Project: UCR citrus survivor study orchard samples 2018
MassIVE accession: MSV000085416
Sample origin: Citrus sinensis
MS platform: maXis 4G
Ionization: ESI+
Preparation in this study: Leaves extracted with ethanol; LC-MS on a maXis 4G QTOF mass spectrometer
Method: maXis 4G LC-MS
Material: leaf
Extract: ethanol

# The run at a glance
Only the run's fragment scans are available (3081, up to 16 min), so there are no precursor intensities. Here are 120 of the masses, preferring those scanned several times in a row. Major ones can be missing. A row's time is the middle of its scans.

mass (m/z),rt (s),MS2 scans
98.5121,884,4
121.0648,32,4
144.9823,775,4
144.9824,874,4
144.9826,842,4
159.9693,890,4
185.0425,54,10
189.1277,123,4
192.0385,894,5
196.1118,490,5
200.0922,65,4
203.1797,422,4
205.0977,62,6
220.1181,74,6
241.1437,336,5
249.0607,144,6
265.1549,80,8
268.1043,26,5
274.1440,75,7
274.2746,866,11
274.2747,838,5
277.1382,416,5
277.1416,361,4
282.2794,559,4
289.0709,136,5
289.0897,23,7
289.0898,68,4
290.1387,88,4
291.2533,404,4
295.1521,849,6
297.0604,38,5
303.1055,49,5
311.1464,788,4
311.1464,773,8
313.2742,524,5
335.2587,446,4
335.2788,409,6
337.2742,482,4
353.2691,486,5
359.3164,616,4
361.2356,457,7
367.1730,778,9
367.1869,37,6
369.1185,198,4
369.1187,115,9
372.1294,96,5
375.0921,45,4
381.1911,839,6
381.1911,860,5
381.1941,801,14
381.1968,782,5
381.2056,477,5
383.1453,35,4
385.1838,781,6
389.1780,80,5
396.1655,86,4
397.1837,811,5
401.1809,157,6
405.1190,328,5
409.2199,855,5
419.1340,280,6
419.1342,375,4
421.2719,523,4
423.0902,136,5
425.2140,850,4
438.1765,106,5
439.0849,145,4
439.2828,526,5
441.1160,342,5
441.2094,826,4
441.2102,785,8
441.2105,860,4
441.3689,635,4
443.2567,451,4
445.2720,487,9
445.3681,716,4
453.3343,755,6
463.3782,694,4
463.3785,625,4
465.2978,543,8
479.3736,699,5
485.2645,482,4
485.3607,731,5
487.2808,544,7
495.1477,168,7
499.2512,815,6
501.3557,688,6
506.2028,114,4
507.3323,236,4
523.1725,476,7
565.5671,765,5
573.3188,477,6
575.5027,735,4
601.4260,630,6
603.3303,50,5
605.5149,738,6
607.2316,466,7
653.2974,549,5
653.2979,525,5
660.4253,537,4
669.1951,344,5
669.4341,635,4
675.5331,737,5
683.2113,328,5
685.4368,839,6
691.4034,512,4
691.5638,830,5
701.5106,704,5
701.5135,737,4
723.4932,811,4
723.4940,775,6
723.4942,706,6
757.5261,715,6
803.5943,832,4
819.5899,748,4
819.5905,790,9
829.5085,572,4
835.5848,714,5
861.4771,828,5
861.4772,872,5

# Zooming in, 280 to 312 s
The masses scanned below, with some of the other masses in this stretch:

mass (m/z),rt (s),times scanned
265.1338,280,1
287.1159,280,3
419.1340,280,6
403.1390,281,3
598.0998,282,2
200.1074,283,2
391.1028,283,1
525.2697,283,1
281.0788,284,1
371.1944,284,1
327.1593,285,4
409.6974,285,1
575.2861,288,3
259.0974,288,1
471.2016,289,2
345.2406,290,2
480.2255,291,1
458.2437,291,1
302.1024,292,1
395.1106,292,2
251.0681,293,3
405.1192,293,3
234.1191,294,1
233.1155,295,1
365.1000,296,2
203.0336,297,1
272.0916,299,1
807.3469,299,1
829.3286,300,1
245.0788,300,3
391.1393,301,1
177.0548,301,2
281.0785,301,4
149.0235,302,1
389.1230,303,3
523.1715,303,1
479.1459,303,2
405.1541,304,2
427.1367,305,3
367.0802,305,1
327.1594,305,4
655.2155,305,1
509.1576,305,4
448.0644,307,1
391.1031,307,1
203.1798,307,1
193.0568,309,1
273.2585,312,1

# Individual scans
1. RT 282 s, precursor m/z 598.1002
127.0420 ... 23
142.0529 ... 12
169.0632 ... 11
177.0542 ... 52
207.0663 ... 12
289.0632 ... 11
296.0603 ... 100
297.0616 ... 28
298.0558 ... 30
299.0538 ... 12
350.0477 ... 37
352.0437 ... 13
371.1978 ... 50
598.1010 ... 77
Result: No annotation.

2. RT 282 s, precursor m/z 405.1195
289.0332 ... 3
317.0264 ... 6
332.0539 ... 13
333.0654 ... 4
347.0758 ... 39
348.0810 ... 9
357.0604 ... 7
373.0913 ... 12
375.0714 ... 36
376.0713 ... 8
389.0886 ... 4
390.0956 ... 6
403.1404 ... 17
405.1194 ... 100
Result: Ion formula probably C20H21O9+. A better scan would help confirm this.
Structure candidates for C20H20O9 [M+H]+, most likely first:
COc1ccc(-c2oc3c(OC)c(OC)c(O)c(O)c3c(=O)c2OC)cc1OC 0.09
COc1cc(-c2oc3c(OC)c(OC)c(O)c(OC)c3c(=O)c2OC)ccc1O 0.04
5,4'-Dihydroxy-3,6,7,8,3'-pentamethoxyflavone, COc1cc(-c2oc3c(OC)c(OC)c(OC)c(O)c3c(=O)c2OC)ccc1O 0.04
other 0.83
Fragment ions:
289.0332 C14H9O7+
347.0758 C17H15O8+ loss of C3H6O
357.0604 C18H13O8+
373.0913 C19H17O8+ loss of CH4O
375.0714 C18H15O9+ loss of C2H6
390.0956 C19H18O9+•
405.1194 precursor

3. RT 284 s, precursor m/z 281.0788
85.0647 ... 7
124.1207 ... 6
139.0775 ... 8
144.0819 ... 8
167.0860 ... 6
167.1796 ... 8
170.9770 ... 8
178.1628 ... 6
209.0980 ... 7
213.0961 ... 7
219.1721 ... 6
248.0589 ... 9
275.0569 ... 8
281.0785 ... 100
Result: Ion formula probably C15H14NaO4+. Another ion of the same compound would help confirm this.

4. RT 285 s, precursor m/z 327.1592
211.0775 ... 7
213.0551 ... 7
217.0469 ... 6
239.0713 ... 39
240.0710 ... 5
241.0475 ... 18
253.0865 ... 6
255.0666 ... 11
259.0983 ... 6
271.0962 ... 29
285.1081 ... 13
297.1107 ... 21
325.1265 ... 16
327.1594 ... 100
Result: Ion formula probably C20H23O4+. A better scan would help confirm this.

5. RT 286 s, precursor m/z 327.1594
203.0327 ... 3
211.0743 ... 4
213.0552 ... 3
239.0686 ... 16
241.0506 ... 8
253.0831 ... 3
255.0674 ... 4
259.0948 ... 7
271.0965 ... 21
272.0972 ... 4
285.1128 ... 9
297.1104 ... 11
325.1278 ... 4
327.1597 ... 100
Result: Ion formula probably C20H23O4+. A better scan would help confirm this.

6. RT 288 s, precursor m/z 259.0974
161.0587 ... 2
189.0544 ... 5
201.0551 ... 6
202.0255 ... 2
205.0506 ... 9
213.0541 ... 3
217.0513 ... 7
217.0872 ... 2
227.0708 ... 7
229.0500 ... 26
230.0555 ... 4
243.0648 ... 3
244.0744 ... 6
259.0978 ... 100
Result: Ion C15H15O4+, likely [M+H]+ of C15H14O4; structure open. Class: Coumarins and derivatives.
Structure candidates for C15H14O4 [M+H]+, most likely first:
Xanthoxyletin, COc1c2c(cc3oc(=O)ccc13)OC(C)(C)C=C2 0.24
5-Methoxyseselin, COc1cc2c(c3oc(=O)ccc13)C=CC(C)(C)O2 0.07
other 0.69
Fragment ions:
161.0587 C10H9O2+ loss of C5H6O2
189.0544 C11H9O3+ loss of C4H6O
201.0551 C12H9O3+ loss of C3H6O
213.0541 C13H9O3+ loss of C2H6O
227.0708 C14H11O3+ loss of CH4O
229.0500 C13H9O4+ loss of C2H6
243.0648 C14H11O4+ loss of CH4
259.0978 precursor

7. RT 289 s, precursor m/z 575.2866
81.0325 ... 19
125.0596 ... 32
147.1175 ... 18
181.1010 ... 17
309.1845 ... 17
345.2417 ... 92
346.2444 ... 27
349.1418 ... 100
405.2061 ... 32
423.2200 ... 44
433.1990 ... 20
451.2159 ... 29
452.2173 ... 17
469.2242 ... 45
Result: Small ions: 125.0596 C7H9O2+.

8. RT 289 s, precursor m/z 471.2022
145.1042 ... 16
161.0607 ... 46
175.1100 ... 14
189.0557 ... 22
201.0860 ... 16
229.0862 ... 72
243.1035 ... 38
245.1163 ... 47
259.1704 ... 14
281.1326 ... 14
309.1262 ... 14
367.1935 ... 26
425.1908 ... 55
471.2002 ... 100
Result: Composition C26H31O8+; not identified further. A better scan would help confirm this.

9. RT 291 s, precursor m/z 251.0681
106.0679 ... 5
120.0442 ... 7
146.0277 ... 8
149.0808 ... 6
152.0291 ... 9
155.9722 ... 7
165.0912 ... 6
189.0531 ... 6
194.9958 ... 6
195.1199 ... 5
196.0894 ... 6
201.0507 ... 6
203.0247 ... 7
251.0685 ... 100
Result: Composition C14H12NaO3+; not identified further. Another ion of the same compound would help confirm this.

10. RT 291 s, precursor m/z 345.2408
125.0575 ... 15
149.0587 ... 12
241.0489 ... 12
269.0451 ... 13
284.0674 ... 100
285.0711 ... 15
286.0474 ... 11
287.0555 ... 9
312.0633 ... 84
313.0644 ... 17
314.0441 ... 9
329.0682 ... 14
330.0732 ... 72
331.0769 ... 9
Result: Composition C20H34NaO3+; not identified further. A better scan would help confirm this.

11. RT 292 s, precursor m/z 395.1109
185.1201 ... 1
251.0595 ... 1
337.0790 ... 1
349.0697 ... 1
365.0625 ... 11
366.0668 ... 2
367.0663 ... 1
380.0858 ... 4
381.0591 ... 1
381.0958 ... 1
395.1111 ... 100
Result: Likely Tangeritin, COc1ccc(-c2cc(=O)c3c(OC)c(OC)c(OC)c(OC)c3o2)cc1 or a close isomer (C20H20O7, [M+Na]+). Class: Flavonoids.
Structure candidates for C20H20O7 [M+Na]+, most likely first:
Tangeritin, COc1ccc(-c2cc(=O)c3c(OC)c(OC)c(OC)c(OC)c3o2)cc1 0.34
5,6,7,8-tetramethoxy-2-(2-methoxyphenyl)chromen-4-one, COc1ccccc1-c1cc(=O)c2c(OC)c(OC)c(OC)c(OC)c2o1 0.05
Sinensetin, COc1ccc(-c2cc(=O)c3c(OC)c(OC)c(OC)cc3o2)cc1OC 0.04
other 0.57
Fragment ions:
365.0625 C18H14NaO7+ loss of C2H6
380.0858 C19H17NaO7+•
395.1111 precursor

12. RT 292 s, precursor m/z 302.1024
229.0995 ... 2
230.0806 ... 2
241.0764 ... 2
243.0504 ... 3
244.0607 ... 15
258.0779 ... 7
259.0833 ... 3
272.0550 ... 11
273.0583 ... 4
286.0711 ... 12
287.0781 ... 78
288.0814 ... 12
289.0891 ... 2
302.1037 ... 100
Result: Ion C16H16NO5+, likely [M+H]+ of C16H15NO5; structure open.
Structure candidates for C16H15NO5 [M+H]+, most likely first:
Citpressine I, COc1cc(O)c2c(=O)c3ccc(O)c(OC)c3n(C)c2c1 0.32
grandisine I, COc1cc(O)c2c(=O)c3ccc(OC)c(O)c3n(C)c2c1 0.09
other 0.59
Fragment ions:
244.0607 C13H10NO4+ loss of C3H6O
272.0550 C14H10NO5+ loss of C2H6
286.0711 C15H12NO5+ loss of CH4
287.0781 C15H13NO5+•
302.1037 precursor

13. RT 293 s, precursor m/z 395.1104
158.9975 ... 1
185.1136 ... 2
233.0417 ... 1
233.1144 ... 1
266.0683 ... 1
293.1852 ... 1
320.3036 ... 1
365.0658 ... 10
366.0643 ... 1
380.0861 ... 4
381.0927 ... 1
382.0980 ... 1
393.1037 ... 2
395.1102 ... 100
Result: Ion C20H20NaO7+, likely [M+Na]+ of C20H20O7; structure open.

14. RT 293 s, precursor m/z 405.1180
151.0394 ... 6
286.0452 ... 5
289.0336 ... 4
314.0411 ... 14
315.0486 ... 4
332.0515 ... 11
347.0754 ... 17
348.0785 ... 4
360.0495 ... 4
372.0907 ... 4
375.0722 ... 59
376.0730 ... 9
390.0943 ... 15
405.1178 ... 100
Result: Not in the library, but it fragments like 5-Hydroxy-3,6,7,8,3',4'-hexamethoxyflavone (COc1ccc(-c2oc3c(OC)c(OC)c(OC)c(O)c3c(=O)c2OC)cc1OC) offset by -14.0157 = -CH2. (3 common, 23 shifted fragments) So [M+H]+ of C20H20O9. Suggests one CH2 fewer (demethylated form or lower homolog). Treat the relationship as a lead only.
Fragment ions:
151.0394 C8H7O3+
289.0336 C14H9O7+
314.0411 C16H10O7+•
315.0486 C16H11O7+ loss of C4H10O2
332.0515 C16H12O8+•
347.0754 C17H15O8+ loss of C3H6O
375.0722 C18H15O9+ loss of C2H6
390.0943 C19H18O9+•
405.1178 precursor

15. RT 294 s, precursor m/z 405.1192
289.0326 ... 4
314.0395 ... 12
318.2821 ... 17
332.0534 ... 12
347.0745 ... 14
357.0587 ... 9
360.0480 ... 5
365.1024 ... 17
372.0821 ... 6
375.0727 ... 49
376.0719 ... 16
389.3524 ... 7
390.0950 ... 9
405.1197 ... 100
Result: Ion C20H21O9+, likely [M+H]+ of C20H20O9; structure open.

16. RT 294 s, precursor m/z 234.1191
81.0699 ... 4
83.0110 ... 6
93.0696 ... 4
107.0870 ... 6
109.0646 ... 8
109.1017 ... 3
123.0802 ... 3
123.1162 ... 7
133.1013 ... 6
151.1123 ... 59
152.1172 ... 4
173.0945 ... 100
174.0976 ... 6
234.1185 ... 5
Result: Unknown.

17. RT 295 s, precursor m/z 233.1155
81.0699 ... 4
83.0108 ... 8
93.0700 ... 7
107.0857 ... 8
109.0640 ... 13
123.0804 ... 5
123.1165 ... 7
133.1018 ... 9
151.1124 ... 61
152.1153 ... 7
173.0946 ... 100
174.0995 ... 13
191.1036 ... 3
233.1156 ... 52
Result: Losses from the precursor: C2H4O2 to 173.0946. Small ions: 123.1165 C9H15+, 123.0804 C8H11O+, 107.0857 C8H11+, 93.0700 C7H9+.

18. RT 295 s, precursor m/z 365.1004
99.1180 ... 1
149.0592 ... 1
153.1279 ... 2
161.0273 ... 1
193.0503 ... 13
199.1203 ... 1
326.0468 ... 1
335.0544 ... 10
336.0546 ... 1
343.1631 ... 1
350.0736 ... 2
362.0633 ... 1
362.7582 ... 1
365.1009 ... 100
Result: Ion formula probably C19H18NaO6+. A better scan would help confirm this.

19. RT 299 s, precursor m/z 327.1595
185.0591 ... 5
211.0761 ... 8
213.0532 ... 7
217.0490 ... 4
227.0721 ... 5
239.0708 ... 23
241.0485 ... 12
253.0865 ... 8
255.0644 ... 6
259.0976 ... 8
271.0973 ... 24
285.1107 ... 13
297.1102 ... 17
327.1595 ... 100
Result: Ion C20H23O4+, likely [M+H]+ of C20H22O4; structure open.
Structure candidates for C20H22O4 [M+H]+, most likely first:
Dentatin, C=CC(C)(C)c1c2c(c(OC)c3ccc(=O)oc13)C=CC(C)(C)O2 0.29
C=CC(C)(C)c1c(OC)c2c(c3ccc(=O)oc13)OC(C)(C)C=C2 0.17
other 0.54
Fragment ions:
185.0591 C12H9O2+
211.0761 C14H11O2+
217.0490 C12H9O4+
239.0708 C15H11O3+ loss of C5H12O
241.0485 C14H9O4+ loss of C6H14
253.0865 C16H13O3+ loss of C4H10O
255.0644 C15H11O4+ loss of C5H12
271.0973 C16H15O4+ loss of C4H8
327.1595 precursor

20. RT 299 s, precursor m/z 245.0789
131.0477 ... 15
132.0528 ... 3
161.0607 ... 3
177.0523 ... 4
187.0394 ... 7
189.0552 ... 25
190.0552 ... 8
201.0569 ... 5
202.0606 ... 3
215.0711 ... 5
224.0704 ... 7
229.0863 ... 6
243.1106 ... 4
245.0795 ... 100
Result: Composition C12H14NaO4+; not identified further. A better scan would help confirm this.

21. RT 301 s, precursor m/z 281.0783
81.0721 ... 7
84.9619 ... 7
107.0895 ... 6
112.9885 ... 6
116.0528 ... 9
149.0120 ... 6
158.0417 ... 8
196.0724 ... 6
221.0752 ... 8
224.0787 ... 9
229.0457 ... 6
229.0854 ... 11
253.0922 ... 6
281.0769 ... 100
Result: Ion formula probably C15H14NaO4+. A better scan would help confirm this.

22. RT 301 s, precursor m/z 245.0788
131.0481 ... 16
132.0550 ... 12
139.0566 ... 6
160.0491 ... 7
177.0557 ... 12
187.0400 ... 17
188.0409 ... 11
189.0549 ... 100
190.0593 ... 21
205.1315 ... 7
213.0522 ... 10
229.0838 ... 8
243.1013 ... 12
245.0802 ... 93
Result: Ion C12H14NaO4+, likely [M+Na]+ of C12H14O4; structure open. A better scan would help confirm this.
Fragment ions:
131.0481 C9H7O+
189.0549 C11H9O3+
213.0522 C11H10NaO3+ loss of CH4O
245.0802 precursor

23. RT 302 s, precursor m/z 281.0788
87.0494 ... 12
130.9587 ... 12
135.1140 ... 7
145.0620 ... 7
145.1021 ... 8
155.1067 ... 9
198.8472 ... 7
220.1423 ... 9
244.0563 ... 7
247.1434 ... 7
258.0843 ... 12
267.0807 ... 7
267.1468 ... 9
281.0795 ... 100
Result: Ion formula probably C15H14NaO4+. A better scan would help confirm this.

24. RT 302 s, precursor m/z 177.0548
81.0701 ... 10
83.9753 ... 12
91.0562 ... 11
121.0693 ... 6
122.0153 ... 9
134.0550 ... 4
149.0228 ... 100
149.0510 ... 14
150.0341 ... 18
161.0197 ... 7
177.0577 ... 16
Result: Ion C10H9O3+, likely [M+H]+ of C10H8O3; structure open.
Structure candidates for C10H8O3 [M+H]+, most likely first:
4-(1,3-dioxol-2-yl)benzaldehyde, O=Cc1ccc(C2OC=CO2)cc1 0.27
1a-methyl-7aH-oxireno[2,3-b]chromen-7-one, CC12Oc3ccccc3C(=O)C1O2 0.14
4-methoxy-3-methylidene-1-benzofuran-2-one, C=C1C(=O)Oc2cccc(OC)c21 0.10
other 0.49
Fragment ions:
149.0228 C8H5O3+ loss of C2H4

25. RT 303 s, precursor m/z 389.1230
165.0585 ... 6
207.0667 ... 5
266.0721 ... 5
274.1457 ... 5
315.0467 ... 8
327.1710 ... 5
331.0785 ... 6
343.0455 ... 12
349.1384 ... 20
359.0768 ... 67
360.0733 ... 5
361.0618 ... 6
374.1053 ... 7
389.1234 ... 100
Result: Ion formula probably C20H21O8+.
Fragment ions:
359.0768 C18H15O8+ loss of C2H6
389.1234 precursor

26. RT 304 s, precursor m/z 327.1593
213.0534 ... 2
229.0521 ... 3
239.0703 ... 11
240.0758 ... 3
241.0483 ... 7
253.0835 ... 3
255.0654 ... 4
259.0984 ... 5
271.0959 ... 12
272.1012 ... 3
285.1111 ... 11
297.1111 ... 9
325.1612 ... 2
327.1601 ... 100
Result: Ion C20H23O4+, likely [M+H]+ of C20H22O4; structure open.
Structure candidates for C20H22O4 [M+H]+, most likely first:
Dentatin, C=CC(C)(C)c1c2c(c(OC)c3ccc(=O)oc13)C=CC(C)(C)O2 0.29
C=CC(C)(C)c1c(OC)c2c(c3ccc(=O)oc13)OC(C)(C)C=C2 0.17
other 0.54
Fragment ions:
239.0703 C15H11O3+ loss of C5H12O
255.0654 C15H11O4+ loss of C5H12
271.0959 C16H15O4+ loss of C4H8
285.1111 C17H17O4+ loss of C3H6
297.1111 C18H17O4+ loss of C2H6
327.1601 precursor

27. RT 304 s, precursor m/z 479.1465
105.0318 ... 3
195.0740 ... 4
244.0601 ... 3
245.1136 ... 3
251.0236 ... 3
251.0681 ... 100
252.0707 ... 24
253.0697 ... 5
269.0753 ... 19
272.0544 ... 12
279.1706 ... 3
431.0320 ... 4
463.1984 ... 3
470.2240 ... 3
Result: Composition C28H24NaO6+; not identified further. A better scan would help confirm this.
Fragment ions:
251.0681 C14H12NaO3+

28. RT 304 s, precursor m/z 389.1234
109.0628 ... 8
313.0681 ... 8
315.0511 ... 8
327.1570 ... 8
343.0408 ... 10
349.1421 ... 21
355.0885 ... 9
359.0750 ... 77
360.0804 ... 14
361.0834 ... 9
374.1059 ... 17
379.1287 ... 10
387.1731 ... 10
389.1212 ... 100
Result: Ion C20H21O8+, likely [M+H]+ of C20H20O8; structure open.

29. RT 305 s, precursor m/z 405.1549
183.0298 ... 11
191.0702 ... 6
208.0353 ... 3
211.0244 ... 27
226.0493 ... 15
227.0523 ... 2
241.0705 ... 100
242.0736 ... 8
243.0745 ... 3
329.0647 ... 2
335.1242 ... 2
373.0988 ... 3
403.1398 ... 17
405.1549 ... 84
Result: Ion C21H25O8+, likely [M+H]+ of C21H24O8; structure open.
Structure candidates for C21H24O8 [M+H]+, most likely first:
Citromitin, COc1ccc(C2CC(=O)c3c(OC)c(OC)c(OC)c(OC)c3O2)cc1OC 0.41
COc1c(C)cc(C2CC(=O)c3c(OC)c(OC)c(OC)c(OC)c3O2)cc1O 0.05
COc1ccc(C=CC(=O)c2c(O)c(OC)c(OC)c(OC)c2OC)cc1OC 0.05
other 0.49
Fragment ions:
191.0702 C11H11O3+
211.0244 C9H7O6+
241.0705 C11H13O6+
405.1549 precursor

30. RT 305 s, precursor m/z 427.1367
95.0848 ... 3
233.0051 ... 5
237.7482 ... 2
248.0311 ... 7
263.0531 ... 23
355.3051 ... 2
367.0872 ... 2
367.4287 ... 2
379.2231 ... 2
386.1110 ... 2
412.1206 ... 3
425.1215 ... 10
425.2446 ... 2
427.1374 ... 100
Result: Comes out with scan 29, and together they fit one molecule, C21H24O8, as [M+H]+ there and [M+Na]+ here. That would make the ion C21H24NaO8+.
Structure candidates for C21H24O8 [M+Na]+, most likely first:
Citromitin, COc1ccc(C2CC(=O)c3c(OC)c(OC)c(OC)c(OC)c3O2)cc1OC 0.14
COc1c(C)cc(C2CC(=O)c3c(OC)c(OC)c(OC)c(OC)c3O2)cc1O 0.05
COCOc1ccc(C2CC(=O)c3c(OCOC)cc(OCOC)cc3O2)cc1 0.04
other 0.77
Fragment ions:
95.0848 C7H11+
233.0051 C9H6NaO6+
248.0311 C12H8O6+•
263.0531 C11H12NaO6+
427.1374 precursor

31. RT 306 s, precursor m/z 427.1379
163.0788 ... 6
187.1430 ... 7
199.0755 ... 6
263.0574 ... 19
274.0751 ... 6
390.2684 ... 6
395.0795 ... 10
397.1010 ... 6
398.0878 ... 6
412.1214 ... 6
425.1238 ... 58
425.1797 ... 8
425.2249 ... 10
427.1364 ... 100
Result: Appears at about the same time as scan 29, and the two masses fit one molecule, C21H24O8, as [M+H]+ there and [M+Na]+ here. That would make the ion C21H24NaO8+.

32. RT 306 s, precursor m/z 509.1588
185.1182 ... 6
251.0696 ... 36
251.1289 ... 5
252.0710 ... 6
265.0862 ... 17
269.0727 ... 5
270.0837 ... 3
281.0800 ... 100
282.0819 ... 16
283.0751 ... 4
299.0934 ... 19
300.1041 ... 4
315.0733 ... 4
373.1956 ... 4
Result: Unassigned.

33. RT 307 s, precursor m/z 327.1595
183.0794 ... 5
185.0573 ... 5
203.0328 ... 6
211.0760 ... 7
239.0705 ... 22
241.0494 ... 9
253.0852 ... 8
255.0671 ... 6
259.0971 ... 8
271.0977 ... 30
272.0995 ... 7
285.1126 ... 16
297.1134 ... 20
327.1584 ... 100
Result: Ion C20H23O4+, likely [M+H]+ of C20H22O4; structure open.
Structure candidates for C20H22O4 [M+H]+, most likely first:
Dentatin, C=CC(C)(C)c1c2c(c(OC)c3ccc(=O)oc13)C=CC(C)(C)O2 0.29
C=CC(C)(C)c1c(OC)c2c(c3ccc(=O)oc13)OC(C)(C)C=C2 0.17
other 0.54
Fragment ions:
183.0794 C13H11O+
203.0328 C11H7O4+
211.0760 C14H11O2+
239.0705 C15H11O3+ loss of C5H12O
241.0494 C14H9O4+ loss of C6H14
253.0852 C16H13O3+ loss of C4H10O
259.0971 C15H15O4+ loss of C5H8
285.1126 C17H17O4+ loss of C3H6
327.1584 precursor

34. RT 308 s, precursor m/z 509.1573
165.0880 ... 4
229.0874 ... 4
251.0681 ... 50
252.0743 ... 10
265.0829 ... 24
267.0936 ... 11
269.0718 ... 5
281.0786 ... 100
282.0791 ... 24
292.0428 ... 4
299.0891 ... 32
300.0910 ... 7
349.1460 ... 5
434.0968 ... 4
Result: Likely metal adduct ion.

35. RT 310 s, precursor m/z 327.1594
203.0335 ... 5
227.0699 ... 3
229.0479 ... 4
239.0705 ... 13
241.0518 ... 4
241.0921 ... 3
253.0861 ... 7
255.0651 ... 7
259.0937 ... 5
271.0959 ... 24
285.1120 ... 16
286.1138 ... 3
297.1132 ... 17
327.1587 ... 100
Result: Ion C20H23O4+, likely [M+H]+ of C20H22O4; structure open.
Structure candidates for C20H22O4 [M+H]+, most likely first:
Dentatin, C=CC(C)(C)c1c2c(c(OC)c3ccc(=O)oc13)C=CC(C)(C)O2 0.29
C=CC(C)(C)c1c(OC)c2c(c3ccc(=O)oc13)OC(C)(C)C=C2 0.17
other 0.54
Fragment ions:
203.0335 C11H7O4+
227.0699 C14H11O3+
239.0705 C15H11O3+ loss of C5H12O
253.0861 C16H13O3+ loss of C4H10O
255.0651 C15H11O4+ loss of C5H12
271.0959 C16H15O4+ loss of C4H8
285.1120 C17H17O4+ loss of C3H6

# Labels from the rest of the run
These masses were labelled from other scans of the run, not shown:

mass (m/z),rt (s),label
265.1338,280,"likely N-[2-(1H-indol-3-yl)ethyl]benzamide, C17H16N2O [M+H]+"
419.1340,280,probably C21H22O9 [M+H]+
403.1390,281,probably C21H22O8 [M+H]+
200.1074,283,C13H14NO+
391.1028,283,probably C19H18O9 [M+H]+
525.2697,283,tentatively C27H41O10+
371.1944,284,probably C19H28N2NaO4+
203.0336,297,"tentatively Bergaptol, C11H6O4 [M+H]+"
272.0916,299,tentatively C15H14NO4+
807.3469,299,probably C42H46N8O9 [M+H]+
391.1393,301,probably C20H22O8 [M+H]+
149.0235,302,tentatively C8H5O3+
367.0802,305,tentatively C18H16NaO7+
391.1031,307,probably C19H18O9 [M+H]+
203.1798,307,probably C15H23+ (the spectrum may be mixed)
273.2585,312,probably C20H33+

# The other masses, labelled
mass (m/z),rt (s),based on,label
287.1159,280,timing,probably [M+Na]+ of the molecule that gives 265.1338 (likely N-[2-(1H-indol-3-yl)ethyl]benzamide)
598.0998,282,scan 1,unassigned
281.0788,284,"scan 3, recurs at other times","tentatively C15H14NaO4+ (perhaps background, or a peak's tail)"
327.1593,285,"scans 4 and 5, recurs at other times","tentatively C20H23O4+ (perhaps background, or a peak's tail)"
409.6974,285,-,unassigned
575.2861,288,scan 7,unassigned
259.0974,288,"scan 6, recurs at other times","probably C15H14O4 [M+H]+ (perhaps background, or a peak's tail)"
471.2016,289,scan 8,probably C26H31O8+
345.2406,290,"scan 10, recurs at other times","probably C20H34NaO3+ (perhaps background, or a peak's tail)"
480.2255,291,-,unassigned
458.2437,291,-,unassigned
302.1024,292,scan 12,probably C16H15NO5 [M+H]+
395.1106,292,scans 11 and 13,"likely Tangeritin or an isomer, C20H20O7 [M+Na]+"
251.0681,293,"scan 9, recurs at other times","probably C14H12NaO3+ (perhaps background, or a peak's tail)"
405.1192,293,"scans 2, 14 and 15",probably C20H20O9 [M+H]+
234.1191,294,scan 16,unassigned
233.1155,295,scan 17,unassigned
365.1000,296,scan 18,tentatively C19H18NaO6+
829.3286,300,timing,probably [M+Na]+ of the molecule that gives 807.3469 (C42H46N8O9)
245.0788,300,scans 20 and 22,probably C12H14O4 [M+Na]+
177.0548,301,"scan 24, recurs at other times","probably C10H8O3 [M+H]+ (perhaps background, or a peak's tail)"
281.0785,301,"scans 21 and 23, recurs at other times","tentatively C15H14NaO4+ (perhaps background, or a peak's tail)"
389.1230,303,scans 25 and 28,probably C20H20O8 [M+H]+
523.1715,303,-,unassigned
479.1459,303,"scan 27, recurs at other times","probably C28H24NaO6+ (perhaps background, or a peak's tail)"
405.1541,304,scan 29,probably C21H24O8 [M+H]+
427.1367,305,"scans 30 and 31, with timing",probably [M+Na]+ of the molecule that gives 405.1541 (C21H24O8)
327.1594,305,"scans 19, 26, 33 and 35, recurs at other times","probably C20H22O4 [M+H]+ (perhaps background, or a peak's tail)"
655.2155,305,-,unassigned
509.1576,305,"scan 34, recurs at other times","probably a metal adduct ion (perhaps background, or a peak's tail)"
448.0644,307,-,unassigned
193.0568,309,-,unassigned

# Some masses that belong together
- At 280 s, 2 masses probably come from one molecule, likely N-[2-(1H-indol-3-yl)ethyl]benzamide (C17H16N2O): 265.1338 [M+H]+ and 287.1159 [M+Na]+.
- At 299 s, 2 masses probably come from one molecule, C42H46N8O9: 807.3469 [M+H]+ and 829.3286 [M+Na]+.
- At 304 s, 2 masses probably come from one molecule, C21H24O8: 405.1541 [M+H]+ and 427.1367 [M+Na]+.